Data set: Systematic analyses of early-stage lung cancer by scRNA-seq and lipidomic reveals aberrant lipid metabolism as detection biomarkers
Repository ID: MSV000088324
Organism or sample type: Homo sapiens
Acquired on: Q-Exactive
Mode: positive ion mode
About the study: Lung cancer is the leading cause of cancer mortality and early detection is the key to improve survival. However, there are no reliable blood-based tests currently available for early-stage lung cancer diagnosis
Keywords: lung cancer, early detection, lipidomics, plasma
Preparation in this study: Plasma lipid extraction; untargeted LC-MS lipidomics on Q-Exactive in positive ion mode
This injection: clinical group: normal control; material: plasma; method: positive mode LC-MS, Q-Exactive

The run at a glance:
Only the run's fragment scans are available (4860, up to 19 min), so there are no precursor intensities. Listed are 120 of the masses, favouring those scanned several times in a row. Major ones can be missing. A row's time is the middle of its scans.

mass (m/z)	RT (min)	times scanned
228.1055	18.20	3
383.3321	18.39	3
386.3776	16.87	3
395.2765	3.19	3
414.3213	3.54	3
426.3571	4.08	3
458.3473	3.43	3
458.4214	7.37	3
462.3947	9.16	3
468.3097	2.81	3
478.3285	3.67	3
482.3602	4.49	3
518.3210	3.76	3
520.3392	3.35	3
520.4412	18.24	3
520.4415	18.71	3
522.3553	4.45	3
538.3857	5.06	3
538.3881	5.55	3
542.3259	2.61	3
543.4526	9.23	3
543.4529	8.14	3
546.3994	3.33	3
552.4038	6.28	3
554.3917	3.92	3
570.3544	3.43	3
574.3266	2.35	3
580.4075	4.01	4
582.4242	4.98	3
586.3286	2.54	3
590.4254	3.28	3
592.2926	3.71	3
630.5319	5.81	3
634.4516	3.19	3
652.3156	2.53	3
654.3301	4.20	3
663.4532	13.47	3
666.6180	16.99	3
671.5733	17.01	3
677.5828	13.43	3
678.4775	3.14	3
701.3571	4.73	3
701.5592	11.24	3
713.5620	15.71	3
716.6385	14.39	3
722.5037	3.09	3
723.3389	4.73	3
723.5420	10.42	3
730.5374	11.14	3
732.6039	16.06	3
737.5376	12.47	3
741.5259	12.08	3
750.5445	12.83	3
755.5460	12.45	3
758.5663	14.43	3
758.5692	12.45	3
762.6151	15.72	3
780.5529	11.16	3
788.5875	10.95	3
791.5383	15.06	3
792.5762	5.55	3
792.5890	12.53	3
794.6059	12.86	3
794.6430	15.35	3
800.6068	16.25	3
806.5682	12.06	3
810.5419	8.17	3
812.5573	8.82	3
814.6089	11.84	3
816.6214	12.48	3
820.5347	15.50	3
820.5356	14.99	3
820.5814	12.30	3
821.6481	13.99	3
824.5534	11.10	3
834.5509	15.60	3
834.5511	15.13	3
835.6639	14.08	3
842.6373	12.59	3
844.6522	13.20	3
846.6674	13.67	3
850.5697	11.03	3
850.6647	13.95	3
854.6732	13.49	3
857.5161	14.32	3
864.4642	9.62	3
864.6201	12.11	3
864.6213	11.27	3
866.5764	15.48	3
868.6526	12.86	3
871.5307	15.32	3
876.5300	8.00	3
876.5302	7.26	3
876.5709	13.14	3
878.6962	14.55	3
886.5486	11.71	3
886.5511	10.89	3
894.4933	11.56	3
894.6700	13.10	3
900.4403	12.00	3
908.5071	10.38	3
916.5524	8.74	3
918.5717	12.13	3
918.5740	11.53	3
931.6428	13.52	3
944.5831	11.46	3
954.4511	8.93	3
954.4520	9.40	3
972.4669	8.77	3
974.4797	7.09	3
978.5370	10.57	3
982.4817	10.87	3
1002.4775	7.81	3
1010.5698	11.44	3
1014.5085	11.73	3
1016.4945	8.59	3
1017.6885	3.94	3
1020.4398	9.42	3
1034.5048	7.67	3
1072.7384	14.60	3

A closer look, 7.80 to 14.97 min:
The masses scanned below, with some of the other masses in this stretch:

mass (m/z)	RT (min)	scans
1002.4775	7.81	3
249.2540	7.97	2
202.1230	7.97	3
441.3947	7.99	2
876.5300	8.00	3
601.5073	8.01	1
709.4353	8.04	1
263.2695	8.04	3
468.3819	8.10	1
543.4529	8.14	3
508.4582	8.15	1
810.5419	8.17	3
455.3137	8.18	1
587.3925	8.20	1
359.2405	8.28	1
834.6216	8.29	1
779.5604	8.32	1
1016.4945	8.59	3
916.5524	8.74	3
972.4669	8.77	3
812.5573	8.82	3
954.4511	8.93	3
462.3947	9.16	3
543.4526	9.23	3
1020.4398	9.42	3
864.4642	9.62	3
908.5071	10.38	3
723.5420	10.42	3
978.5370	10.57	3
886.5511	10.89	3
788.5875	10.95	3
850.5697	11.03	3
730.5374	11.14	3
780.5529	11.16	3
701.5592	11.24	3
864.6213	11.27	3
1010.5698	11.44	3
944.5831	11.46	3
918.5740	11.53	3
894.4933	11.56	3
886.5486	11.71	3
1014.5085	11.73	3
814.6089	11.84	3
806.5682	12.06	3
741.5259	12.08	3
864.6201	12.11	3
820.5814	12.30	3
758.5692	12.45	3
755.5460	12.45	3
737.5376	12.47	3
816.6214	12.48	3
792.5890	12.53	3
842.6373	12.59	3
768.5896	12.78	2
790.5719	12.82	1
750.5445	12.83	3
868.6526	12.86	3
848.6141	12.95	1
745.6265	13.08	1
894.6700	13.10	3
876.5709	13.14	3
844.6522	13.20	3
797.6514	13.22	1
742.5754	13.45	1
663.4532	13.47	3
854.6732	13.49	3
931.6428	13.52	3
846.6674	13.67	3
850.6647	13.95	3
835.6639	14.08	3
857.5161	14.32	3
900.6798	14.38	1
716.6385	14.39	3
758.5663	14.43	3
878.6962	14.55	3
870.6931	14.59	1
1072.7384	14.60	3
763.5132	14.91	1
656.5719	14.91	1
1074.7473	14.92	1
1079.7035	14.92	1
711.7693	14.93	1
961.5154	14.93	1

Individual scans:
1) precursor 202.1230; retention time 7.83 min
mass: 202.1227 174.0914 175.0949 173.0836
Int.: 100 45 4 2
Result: [M+H]+ of C13H15NO; best candidate, uncertain: 6-ethoxy-2,4-dimethylquinoline, CCOc1ccc2nc(C)cc(C)c2c1. Estimated probability 0.67. Likely class: Quinolines and derivatives.
Ranked candidates for C13H15NO [M+H]+: 6-ethoxy-2,4-dimethylquinoline, CCOc1ccc2nc(C)cc(C)c2c1 (0.67); none of these (0.33)
Annotated peaks: m/z 174.0914 C11H12NO+ (C2H4 lost); m/z 202.1227 C13H16NO+ precursor

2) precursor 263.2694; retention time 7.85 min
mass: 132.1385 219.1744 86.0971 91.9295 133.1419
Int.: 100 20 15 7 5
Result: Best ion formula, uncertain: C14H35N2O2+. Estimated probability 0.78.
Annotated peaks: m/z 86.0971 C5H12N+; m/z 132.1385 C7H18NO+

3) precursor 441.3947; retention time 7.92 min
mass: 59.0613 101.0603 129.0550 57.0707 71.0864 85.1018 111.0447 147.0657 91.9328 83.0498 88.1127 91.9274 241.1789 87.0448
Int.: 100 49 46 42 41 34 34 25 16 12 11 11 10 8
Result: C27H53O4+; most likely C27H52O4 as [M+H]+. No structure assigned. Estimated probability 0.89. Likely class: Fatty Acyls.
Ranked candidates for C27H52O4 [M+H]+: CCCCCCCCCCCCCOC(=O)CCCCC(=O)OCCCCCCCC (in silico) (0.14); none of these (0.86)
Annotated peaks: m/z 57.0707 C4H9+; m/z 71.0864 C5H11+; m/z 83.0498 C5H7O+; m/z 85.1018 C6H13+; m/z 87.0448 C4H7O2+; m/z 101.0603 C5H9O2+; m/z 111.0447 C6H7O2+; m/z 129.0550 C6H9O3+; m/z 147.0657 C6H11O4+; m/z 241.1789 C14H25O3+

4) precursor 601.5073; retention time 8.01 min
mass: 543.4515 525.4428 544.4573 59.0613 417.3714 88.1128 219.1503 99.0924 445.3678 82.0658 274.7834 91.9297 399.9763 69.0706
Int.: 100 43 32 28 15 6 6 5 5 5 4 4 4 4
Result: Fragments with one fitting formula: 99.0924 C5H11N2+, 88.1128 C5H14N+, 59.0613 C2H7N2+. Formula: undetermined. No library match.

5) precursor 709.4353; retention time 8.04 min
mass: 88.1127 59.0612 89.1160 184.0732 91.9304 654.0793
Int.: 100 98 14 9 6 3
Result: Fragments with one fitting formula: 88.1127 C5H14N+, 59.0612 C2H7N2+. Formula: undetermined. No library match.

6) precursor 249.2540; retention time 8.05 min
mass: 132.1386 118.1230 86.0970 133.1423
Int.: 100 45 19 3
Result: Fragments with one fitting formula: 132.1386 C7H18NO+, 118.1230 C6H16NO+. Formula: undetermined. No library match.

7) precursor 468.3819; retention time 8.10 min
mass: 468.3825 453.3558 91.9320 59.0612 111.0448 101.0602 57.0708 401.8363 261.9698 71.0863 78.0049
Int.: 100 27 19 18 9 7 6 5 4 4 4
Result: Fragments with one fitting formula: 71.0863 C5H11+, 59.0612 C2H7N2+, 57.0708 C4H9+. Formula: undetermined. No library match.

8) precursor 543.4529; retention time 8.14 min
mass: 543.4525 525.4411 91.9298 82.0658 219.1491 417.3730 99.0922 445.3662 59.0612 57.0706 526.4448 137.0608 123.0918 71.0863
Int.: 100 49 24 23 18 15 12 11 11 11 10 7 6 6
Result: Fragments with one fitting formula: 99.0922 C5H11N2+, 82.0658 C5H8N+, 71.0863 C5H11+, 59.0612 C2H7N2+, 57.0706 C4H9+. Formula: undetermined. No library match.

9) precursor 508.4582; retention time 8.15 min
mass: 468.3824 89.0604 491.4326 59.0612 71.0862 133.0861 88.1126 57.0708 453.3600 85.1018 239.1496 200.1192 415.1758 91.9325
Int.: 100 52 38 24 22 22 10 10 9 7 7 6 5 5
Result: C28H62NO6+; most likely C28H58O6 as [M+NH4]+. No structure assigned. Estimated probability 0.75.
Ranked candidates for C28H58O6 [M+NH4]+: 2-[2-[2-[2-(2-octadecoxyethoxy)ethoxy]ethoxy]ethoxy]ethanol, CCCCCCCCCCCCCCCCCCOCCOCCOCCOCCOCCO (0.49); none of these (0.51)
Annotated peaks: m/z 57.0708 C4H9+; m/z 71.0862 C5H11+; m/z 85.1018 C6H13+; m/z 239.1496 C10H23O6+; m/z 491.4326 C28H59O6+ (NH3 lost)

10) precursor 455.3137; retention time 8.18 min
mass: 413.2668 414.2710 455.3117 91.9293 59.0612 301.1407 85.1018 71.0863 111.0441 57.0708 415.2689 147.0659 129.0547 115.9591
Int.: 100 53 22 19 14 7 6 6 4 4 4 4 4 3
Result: Best ion formula, uncertain: C27H44NaO4+. Estimated probability 0.58.
Ranked candidates for C27H44O4 [M+Na]+: 1-O-hexadecyl 2-O-propan-2-yl benzene-1,2-dicarboxylate, CCCCCCCCCCCCCCCCOC(=O)c1ccccc1C(=O)OC(C)C (0.29); none of these (0.71)
Annotated peaks: m/z 57.0708 C4H9+; m/z 71.0863 C5H11+; m/z 85.1018 C6H13+; m/z 111.0441 C6H7O2+; m/z 301.1407 C16H22NaO4+; m/z 413.2668 C24H38NaO4+ (C3H6 lost); m/z 455.3117 C27H44NaO4+ precursor

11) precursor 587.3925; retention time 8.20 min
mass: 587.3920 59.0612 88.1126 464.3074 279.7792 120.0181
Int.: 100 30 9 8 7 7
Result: Best ion formula, uncertain: C33H56NaO7+. Another ion of the same compound would help confirm this.

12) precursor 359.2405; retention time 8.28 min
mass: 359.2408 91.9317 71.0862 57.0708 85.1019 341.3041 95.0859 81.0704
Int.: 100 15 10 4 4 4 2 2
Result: C17H36NaO6+; most likely C17H36O6 as [M+Na]+. No structure assigned. Estimated probability 0.88. Likely class: Organooxygen compounds. Another ion of the same compound would help confirm this.
Annotated peaks: m/z 57.0708 C4H9+; m/z 71.0862 C5H11+; m/z 81.0704 C6H9+; m/z 85.1019 C6H13+; m/z 95.0859 C7H11+; m/z 359.2408 C17H36NaO6+ precursor

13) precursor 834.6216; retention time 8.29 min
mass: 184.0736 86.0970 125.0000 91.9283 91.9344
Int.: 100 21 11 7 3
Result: Tentatively the lipid PC 37:1;O2 (C45H88NO10P, [M+H]+). Estimated probability 0.50.
Annotated peaks: m/z 86.0970 C5H12N+; m/z 125.0000 C2H6O4P+

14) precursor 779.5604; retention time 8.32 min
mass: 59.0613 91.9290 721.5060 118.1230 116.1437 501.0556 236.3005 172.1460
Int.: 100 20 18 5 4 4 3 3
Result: Fragments with one fitting formula: 118.1230 C6H16NO+, 59.0613 C2H7N2+. Formula: undetermined. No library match.

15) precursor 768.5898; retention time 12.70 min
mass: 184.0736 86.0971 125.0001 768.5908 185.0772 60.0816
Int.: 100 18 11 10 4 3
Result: Level 3: PC O-36:4 | C44H82NO7P | [M+H]+.
Annotated peaks: m/z 86.0971 C5H12N+; m/z 125.0001 C2H6O4P+; m/z 768.5908 C44H83NO7P+ precursor

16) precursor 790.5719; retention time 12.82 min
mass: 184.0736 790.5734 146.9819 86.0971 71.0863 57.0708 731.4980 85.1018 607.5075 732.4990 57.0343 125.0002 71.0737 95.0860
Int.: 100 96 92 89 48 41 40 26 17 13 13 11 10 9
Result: Elutes with scan 15, and together they fit one molecule, C44H82NO7P, as [M+H]+ there and [M+Na]+ here. So this ion is probably C44H82NNaO7P+.
Annotated peaks: m/z 57.0343 C3H5O+; m/z 57.0708 C4H9+; m/z 71.0863 C5H11+; m/z 85.1018 C6H13+; m/z 86.0971 C5H12N+; m/z 95.0860 C7H11+; m/z 146.9819 C2H5NaO4P+; m/z 731.4980 C41H73NaO7P+ (C3H9N lost); m/z 790.5734 C44H82NNaO7P+ precursor

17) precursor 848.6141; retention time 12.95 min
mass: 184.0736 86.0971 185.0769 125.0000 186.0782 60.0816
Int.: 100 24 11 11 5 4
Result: The ion is C49H87NO8P+. Estimated probability 0.99. Likely class: Glycerophospholipids.
Annotated peaks: m/z 86.0971 C5H12N+; m/z 125.0000 C2H6O4P+

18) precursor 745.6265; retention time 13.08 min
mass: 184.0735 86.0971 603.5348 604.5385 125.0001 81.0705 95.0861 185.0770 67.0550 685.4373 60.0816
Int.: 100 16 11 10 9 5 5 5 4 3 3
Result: Lipid SM 37:1;O2 (C42H85N2O6P, [M+H]+); chains and positions are not fixed. Estimated probability 0.95.
Annotated peaks: m/z 81.0705 C6H9+; m/z 86.0971 C5H12N+; m/z 95.0861 C7H11+

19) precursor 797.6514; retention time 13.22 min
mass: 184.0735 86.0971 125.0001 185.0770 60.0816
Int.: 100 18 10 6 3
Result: The ion is C46H90N2O6P+. Estimated probability 0.98. Likely class: Sphingolipids.
Annotated peaks: m/z 86.0971 C5H12N+

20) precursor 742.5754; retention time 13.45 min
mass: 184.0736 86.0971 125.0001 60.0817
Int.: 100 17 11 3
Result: The ion is C40H82NNaO7P+. Estimated probability 0.90. Likely class: Glycerophospholipids. Another ion of the same compound would help confirm this.
Annotated peaks: m/z 86.0971 C5H12N+

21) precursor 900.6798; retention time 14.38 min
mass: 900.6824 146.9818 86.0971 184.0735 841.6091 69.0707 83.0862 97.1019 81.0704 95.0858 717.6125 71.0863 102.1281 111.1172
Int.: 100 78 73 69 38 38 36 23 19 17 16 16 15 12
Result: Lipid PC O-44:5 (C52H96NO7P, [M+Na]+); chains and positions are not fixed. Another ion of the same compound would help confirm this. Estimated probability 0.91.
Annotated peaks: m/z 69.0707 C5H9+; m/z 71.0863 C5H11+; m/z 81.0704 C6H9+; m/z 83.0862 C6H11+; m/z 86.0971 C5H12N+; m/z 95.0858 C7H11+; m/z 97.1019 C7H13+; m/z 102.1281 C6H16N+; m/z 111.1172 C8H15+; m/z 146.9818 C2H5NaO4P+; m/z 841.6091 C49H87NaO7P+ (C3H9N lost); m/z 900.6824 C52H96NNaO7P+ precursor

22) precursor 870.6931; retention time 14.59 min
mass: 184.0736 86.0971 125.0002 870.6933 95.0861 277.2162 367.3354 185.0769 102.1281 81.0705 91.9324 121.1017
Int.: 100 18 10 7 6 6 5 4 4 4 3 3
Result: phosphatidylcholine; PC 42:2; C50H96NO8P; [M+H]+.
Annotated peaks: m/z 86.0971 C5H12N+; m/z 95.0861 C7H11+; m/z 125.0002 C2H6O4P+; m/z 277.2162 C18H29O2+; m/z 367.3354 C27H43+; m/z 870.6933 C50H97NO8P+ precursor

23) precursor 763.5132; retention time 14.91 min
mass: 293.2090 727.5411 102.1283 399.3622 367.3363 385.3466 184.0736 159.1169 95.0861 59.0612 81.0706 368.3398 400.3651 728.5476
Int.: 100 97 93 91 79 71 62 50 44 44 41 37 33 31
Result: Mass differences fit HCl to 727.5411. Fragments with one fitting formula: 102.1283 C6H16N+, 95.0861 C7H11+, 81.0706 C6H9+, 59.0612 C2H7N2+. Formula: undetermined. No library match.

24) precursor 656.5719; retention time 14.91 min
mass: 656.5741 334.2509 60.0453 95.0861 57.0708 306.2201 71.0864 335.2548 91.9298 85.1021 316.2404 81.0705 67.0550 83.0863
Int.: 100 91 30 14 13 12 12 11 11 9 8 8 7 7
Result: Fragments with one fitting formula: 95.0861 C7H11+, 85.1021 C6H13+, 83.0863 C6H11+, 81.0705 C6H9+, 71.0864 C5H11+, 67.0550 C5H7+, 60.0453 C2H6NO+, 57.0708 C4H9+. Formula: undetermined. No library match.

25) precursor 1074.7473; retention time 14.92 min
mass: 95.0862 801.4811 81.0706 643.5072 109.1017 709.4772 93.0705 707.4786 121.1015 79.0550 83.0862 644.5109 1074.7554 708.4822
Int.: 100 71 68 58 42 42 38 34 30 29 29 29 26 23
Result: Fragments with one fitting formula: 109.1017 C8H13+, 95.0862 C7H11+, 93.0705 C7H9+, 83.0862 C6H11+, 81.0706 C6H9+, 79.0550 C6H7+. Formula: undetermined. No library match.

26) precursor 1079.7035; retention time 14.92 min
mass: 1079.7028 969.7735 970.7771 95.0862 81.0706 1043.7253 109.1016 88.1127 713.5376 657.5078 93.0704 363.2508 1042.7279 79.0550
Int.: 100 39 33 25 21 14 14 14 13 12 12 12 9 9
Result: Mass differences fit HCl to 1043.7253. Fragments with one fitting formula: 109.1016 C8H13+, 95.0862 C7H11+, 93.0704 C7H9+, 88.1127 C5H14N+, 81.0706 C6H9+, 79.0550 C6H7+. Formula: undetermined. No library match.

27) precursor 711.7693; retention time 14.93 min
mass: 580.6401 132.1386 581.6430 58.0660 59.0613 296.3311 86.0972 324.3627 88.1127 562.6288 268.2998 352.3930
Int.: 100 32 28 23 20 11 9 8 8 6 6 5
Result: Fragments with one fitting formula: 132.1386 C7H18NO+, 88.1127 C5H14N+, 86.0972 C5H12N+, 59.0613 C2H7N2+, 58.0660 C3H8N+. Formula: undetermined. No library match.

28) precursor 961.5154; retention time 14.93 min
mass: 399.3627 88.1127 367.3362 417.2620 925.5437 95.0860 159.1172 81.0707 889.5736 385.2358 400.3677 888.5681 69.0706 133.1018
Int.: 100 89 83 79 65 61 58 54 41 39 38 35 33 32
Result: Mass differences fit HCl to 925.5437. Fragments with one fitting formula: 133.1018 C10H13+, 95.0860 C7H11+, 88.1127 C5H14N+, 81.0707 C6H9+, 69.0706 C5H9+. Formula: undetermined. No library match.

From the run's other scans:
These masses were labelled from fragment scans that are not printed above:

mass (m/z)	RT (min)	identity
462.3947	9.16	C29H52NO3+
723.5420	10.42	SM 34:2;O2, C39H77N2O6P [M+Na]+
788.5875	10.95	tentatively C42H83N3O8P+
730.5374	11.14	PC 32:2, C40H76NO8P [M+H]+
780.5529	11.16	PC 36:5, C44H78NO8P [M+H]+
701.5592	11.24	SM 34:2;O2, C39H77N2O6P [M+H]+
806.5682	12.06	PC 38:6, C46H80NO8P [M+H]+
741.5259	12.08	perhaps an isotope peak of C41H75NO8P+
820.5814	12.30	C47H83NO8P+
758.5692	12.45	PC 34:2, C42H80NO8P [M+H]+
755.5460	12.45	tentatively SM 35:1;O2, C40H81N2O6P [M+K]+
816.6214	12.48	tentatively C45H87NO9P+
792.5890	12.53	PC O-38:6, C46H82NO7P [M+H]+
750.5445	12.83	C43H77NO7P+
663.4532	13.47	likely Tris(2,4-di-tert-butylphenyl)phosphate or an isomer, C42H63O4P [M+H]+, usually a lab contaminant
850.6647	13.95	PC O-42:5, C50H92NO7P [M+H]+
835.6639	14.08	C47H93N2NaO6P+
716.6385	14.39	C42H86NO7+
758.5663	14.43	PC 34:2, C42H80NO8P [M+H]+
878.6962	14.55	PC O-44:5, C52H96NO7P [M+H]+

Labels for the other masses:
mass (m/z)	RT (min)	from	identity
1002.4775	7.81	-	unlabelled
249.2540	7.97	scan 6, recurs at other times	unlabelled (perhaps background, or a peak's tail)
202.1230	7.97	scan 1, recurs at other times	tentatively 6-ethoxy-2,4-dimethylquinoline, C13H15NO [M+H]+ (perhaps background, or a peak's tail)
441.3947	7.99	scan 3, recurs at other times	probably C27H52O4 [M+H]+ (perhaps background, or a peak's tail)
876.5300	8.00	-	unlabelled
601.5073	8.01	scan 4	unlabelled
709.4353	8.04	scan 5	unlabelled
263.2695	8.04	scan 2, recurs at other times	tentatively C14H35N2O2+ (perhaps background, or a peak's tail)
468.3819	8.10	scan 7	unlabelled
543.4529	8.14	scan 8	unlabelled
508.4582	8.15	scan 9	probably C28H58O6 [M+NH4]+
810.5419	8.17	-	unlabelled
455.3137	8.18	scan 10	tentatively C27H44NaO4+
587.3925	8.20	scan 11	tentatively C33H56NaO7+
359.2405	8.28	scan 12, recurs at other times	probably C17H36O6 [M+Na]+ (perhaps background, or a peak's tail)
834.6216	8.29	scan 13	tentatively PC 37:1;O2, C45H88NO10P [M+H]+
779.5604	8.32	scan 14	unlabelled
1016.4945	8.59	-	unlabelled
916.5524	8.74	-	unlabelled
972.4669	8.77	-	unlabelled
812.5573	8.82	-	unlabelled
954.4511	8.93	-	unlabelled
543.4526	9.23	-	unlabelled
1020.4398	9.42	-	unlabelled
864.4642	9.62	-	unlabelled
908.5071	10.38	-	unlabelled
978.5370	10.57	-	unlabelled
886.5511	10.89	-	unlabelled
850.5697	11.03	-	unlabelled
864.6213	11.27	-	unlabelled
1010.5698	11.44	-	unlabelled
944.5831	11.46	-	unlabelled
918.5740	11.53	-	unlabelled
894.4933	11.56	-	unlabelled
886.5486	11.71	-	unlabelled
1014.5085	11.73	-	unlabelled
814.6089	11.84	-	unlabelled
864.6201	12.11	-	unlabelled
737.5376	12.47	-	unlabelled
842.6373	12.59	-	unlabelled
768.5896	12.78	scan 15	PC O-36:4, C44H82NO7P [M+H]+
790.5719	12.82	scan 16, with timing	probably [M+Na]+ of the molecule that gives 768.5896 (PC O-36:4)
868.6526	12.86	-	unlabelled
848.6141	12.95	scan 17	C49H87NO8P+
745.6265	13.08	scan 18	SM 37:1;O2, C42H85N2O6P [M+H]+
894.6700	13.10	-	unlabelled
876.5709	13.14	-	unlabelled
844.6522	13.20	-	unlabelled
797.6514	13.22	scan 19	C46H90N2O6P+
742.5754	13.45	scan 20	probably C40H82NNaO7P+
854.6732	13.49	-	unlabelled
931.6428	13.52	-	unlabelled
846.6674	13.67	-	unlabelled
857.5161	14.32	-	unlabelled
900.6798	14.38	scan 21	likely PC O-44:5, C52H96NO7P [M+Na]+
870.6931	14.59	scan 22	PC 42:2, C50H96NO8P [M+H]+
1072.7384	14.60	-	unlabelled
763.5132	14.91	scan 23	unlabelled
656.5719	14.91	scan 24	unlabelled
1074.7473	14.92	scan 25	unlabelled
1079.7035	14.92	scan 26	unlabelled
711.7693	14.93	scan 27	unlabelled
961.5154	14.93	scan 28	unlabelled

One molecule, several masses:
- At 12.78 min, 2 masses probably come from one molecule, PC O-36:4 (C44H82NO7P): 768.5896 [M+H]+ and 790.5719 [M+Na]+.